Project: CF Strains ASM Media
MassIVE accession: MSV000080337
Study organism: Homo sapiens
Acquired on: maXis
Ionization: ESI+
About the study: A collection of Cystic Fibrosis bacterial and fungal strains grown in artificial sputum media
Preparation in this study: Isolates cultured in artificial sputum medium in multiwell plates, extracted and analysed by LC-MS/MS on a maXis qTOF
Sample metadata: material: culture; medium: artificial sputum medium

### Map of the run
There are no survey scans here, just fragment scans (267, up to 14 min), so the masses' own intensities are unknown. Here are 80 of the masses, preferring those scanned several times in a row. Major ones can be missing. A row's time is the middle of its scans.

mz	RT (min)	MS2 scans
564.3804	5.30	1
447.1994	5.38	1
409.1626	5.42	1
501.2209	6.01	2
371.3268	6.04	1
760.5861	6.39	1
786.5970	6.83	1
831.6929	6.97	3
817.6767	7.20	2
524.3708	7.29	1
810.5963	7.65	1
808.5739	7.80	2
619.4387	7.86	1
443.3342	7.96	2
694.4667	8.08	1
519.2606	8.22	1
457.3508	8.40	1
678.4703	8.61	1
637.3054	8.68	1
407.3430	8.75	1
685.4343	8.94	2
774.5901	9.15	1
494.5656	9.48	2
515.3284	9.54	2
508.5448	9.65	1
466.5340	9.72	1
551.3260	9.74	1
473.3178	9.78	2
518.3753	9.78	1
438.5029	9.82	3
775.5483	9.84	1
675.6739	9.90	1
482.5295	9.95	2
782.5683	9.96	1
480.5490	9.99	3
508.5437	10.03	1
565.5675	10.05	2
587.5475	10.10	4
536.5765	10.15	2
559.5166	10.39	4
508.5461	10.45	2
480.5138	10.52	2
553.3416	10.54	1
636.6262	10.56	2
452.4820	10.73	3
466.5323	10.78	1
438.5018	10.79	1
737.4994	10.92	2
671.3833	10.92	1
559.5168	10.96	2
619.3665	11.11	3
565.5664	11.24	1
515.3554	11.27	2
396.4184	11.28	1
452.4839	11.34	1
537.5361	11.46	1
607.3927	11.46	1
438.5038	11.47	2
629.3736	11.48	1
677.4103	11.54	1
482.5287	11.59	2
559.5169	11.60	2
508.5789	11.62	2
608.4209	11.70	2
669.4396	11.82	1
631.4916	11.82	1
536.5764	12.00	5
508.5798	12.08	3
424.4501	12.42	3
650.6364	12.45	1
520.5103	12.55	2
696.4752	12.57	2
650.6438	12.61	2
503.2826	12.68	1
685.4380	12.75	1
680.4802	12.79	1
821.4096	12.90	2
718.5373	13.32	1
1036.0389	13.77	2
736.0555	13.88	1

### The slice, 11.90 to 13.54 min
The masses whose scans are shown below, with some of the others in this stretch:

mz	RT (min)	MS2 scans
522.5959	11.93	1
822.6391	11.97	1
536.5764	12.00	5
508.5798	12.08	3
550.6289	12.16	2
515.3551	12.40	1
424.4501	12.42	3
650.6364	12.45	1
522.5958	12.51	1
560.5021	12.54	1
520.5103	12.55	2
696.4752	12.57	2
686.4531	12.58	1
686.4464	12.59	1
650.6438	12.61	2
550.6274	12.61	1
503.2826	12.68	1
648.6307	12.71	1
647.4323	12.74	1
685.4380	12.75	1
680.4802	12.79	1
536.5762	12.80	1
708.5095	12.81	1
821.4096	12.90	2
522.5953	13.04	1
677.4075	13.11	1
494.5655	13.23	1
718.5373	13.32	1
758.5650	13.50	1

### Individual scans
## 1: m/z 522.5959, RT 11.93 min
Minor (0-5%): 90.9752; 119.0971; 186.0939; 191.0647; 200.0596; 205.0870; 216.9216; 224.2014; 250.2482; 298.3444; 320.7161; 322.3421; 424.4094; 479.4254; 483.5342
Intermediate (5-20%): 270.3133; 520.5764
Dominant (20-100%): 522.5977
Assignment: Best ion formula, uncertain: C36H76N+.

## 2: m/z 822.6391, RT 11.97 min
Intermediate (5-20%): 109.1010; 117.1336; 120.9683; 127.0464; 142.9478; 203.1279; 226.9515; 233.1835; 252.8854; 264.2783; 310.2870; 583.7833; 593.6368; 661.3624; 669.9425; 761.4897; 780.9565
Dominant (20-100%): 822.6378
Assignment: Best ion formula, uncertain: C46H89NNaO9+. This ion alone may not settle the call.

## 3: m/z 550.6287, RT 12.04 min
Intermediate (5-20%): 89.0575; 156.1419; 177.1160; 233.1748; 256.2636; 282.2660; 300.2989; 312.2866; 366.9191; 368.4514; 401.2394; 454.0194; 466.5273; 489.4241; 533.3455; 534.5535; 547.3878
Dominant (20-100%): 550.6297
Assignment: Best ion formula, uncertain: C38H80N+.

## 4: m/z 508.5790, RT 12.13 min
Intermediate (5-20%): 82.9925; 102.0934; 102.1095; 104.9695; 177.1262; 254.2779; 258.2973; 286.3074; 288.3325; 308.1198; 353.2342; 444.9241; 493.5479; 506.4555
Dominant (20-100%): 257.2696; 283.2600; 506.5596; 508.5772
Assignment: Best ion formula, uncertain: C35H74N+. A better scan would help confirm this. Much of the strong signal is not assigned to this ion.

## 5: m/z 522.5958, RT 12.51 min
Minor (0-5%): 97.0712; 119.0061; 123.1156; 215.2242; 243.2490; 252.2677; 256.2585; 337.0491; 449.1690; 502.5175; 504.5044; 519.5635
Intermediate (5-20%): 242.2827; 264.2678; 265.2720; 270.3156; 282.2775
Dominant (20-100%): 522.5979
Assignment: Best ion formula, uncertain: C36H76N+. A better scan would help confirm this.

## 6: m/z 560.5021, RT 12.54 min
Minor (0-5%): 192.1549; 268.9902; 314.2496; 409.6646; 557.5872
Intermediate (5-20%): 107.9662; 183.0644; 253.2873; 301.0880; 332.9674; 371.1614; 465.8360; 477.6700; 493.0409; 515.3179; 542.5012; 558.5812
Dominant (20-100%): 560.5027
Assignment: Composition C34H67NNaO3+; not identified further. This ion alone may not settle the call.

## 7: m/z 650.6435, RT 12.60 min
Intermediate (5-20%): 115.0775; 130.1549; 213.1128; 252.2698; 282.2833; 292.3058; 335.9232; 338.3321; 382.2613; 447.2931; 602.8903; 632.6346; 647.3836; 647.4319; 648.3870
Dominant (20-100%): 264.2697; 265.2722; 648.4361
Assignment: Ion C42H84NO3+, likely [M+H]+ of C42H83NO3; structure open. Much of the strong signal is not assigned to this ion.

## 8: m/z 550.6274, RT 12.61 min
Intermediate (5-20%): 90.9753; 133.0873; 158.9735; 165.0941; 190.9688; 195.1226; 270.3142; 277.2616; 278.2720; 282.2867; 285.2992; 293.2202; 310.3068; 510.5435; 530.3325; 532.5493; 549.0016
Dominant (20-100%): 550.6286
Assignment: Best ion formula, uncertain: C38H80N+. Much of the strong signal is not assigned to this ion.

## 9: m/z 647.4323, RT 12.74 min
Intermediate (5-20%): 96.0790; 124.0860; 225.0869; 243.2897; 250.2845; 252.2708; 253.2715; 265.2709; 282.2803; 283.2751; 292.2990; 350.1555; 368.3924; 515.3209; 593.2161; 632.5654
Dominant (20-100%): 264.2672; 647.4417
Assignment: Not annotated.

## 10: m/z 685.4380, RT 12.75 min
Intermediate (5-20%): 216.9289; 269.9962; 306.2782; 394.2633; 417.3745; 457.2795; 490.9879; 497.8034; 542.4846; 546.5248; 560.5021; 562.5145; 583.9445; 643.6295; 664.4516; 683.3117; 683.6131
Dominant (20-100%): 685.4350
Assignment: Best ion formula, uncertain: C42H63NaO4P+. This ion alone may not settle the call.

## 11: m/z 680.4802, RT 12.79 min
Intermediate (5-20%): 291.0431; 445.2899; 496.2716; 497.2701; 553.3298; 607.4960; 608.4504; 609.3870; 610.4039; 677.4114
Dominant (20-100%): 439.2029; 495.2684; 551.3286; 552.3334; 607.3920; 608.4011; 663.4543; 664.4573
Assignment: Likely Tris(2,4-di-tert-butylphenyl)phosphate, CC(C)(C)c1ccc(OP(=O)(Oc2ccc(C(C)(C)C)cc2C(C)(C)C)Oc2ccc(C(C)(C)C)cc2C(C)(C)C)c(C(C)(C)C)c1 (C42H63O4P, [M+NH4]+). Confidence 0.72. Likely class: Organic phosphoric acids and derivatives.
Peaks:
  439.2029 = C26H32O4P+
  495.2684 = C30H40O4P+
  551.3286 = C34H48O4P+
  607.3920 = C38H56O4P+ loss of C4H11N
  610.4039 = C37H57NO4P+ loss of C5H10
  663.4543 = C42H64O4P+ loss of NH3
Structure candidates for C42H63O4P [M+NH4]+, most likely first:
  Tris(2,4-di-tert-butylphenyl)phosphate, CC(C)(C)c1ccc(OP(=O)(Oc2ccc(C(C)(C)C)cc2C(C)(C)C)Oc2ccc(C(C)(C)C)cc2C(C)(C)C)c(C(C)(C)C)c1: 0.72
  something else: 0.28

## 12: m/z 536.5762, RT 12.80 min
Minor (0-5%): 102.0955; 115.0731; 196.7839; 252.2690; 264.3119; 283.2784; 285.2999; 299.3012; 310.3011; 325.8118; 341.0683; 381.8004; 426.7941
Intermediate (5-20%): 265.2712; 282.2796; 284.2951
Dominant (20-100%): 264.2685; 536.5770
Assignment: Best ion formula, uncertain: C36H74NO+. Confidence 0.59.
Peaks:
  252.2690 = C17H34N+
  264.2685 = C18H34N+
  282.2796 = C18H36NO+
  284.2951 = C18H38NO+
  536.5770 = precursor

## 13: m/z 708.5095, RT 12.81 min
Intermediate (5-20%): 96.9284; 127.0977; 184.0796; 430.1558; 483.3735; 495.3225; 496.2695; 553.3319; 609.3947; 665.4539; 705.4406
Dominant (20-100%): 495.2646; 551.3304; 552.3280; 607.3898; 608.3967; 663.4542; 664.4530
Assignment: Precursor loses C2H7N to 663.4542.

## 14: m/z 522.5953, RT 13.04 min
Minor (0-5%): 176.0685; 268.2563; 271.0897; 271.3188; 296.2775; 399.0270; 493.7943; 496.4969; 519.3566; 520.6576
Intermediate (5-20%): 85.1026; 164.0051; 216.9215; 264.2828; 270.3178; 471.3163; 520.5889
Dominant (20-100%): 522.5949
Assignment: Best ion formula, uncertain: C36H76N+.

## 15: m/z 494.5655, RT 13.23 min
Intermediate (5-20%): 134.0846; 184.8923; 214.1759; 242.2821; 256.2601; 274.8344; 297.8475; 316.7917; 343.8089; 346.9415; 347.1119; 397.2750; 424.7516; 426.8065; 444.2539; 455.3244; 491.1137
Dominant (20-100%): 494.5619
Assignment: Best ion formula, uncertain: C34H72N+.

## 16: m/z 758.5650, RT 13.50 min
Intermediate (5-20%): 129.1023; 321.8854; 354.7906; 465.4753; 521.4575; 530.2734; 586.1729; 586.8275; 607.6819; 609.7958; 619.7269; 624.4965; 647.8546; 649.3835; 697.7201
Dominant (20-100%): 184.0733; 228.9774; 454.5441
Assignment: Best ion formula, uncertain: C42H81NO8P+. A better scan would help confirm this. Much of the strong signal is not assigned to this ion.

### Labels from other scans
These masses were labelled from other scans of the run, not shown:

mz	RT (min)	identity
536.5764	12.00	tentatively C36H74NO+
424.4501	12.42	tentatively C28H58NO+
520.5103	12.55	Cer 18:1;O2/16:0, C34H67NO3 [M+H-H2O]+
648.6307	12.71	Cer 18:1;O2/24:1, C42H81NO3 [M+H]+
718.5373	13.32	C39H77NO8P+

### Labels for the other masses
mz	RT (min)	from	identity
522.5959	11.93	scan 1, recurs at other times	tentatively C36H76N+ (perhaps background, or a peak's tail)
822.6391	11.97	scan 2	tentatively C46H89NNaO9+
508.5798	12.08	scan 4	tentatively C35H74N+ (the spectrum may be mixed)
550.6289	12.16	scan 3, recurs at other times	tentatively C38H80N+ (perhaps background, or a peak's tail)
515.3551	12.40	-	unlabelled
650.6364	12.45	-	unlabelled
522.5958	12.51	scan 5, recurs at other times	tentatively C36H76N+ (perhaps background, or a peak's tail)
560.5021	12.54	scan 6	probably C34H67NNaO3+
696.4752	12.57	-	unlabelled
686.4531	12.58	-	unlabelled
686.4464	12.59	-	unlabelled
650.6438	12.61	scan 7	probably C42H83NO3 [M+H]+ (the spectrum may be mixed)
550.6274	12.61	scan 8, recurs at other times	tentatively C38H80N+ (the spectrum may be mixed) (perhaps background, or a peak's tail)
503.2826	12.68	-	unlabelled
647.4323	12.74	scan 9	unlabelled
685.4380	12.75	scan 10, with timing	probably [M+Na]+ of the molecule that gives 680.4802 (likely Tris(2,4-di-tert-butylphenyl)phosphate), usually a lab contaminant
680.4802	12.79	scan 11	likely Tris(2,4-di-tert-butylphenyl)phosphate, C42H63O4P [M+NH4]+, usually a lab contaminant
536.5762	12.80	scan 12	tentatively C36H74NO+
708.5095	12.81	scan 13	unlabelled
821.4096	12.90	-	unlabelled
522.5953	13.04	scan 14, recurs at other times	tentatively C36H76N+ (perhaps background, or a peak's tail)
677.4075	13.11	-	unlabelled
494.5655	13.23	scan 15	tentatively C34H72N+
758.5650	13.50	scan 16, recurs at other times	tentatively C42H81NO8P+ (the spectrum may be mixed) (perhaps background, or a peak's tail)

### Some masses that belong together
- At 12.79 min, 2 masses probably come from one molecule, likely Tris(2,4-di-tert-butylphenyl)phosphate (C42H63O4P), usually a lab contaminant: 680.4802 [M+NH4]+ and 685.4380 [M+Na]+.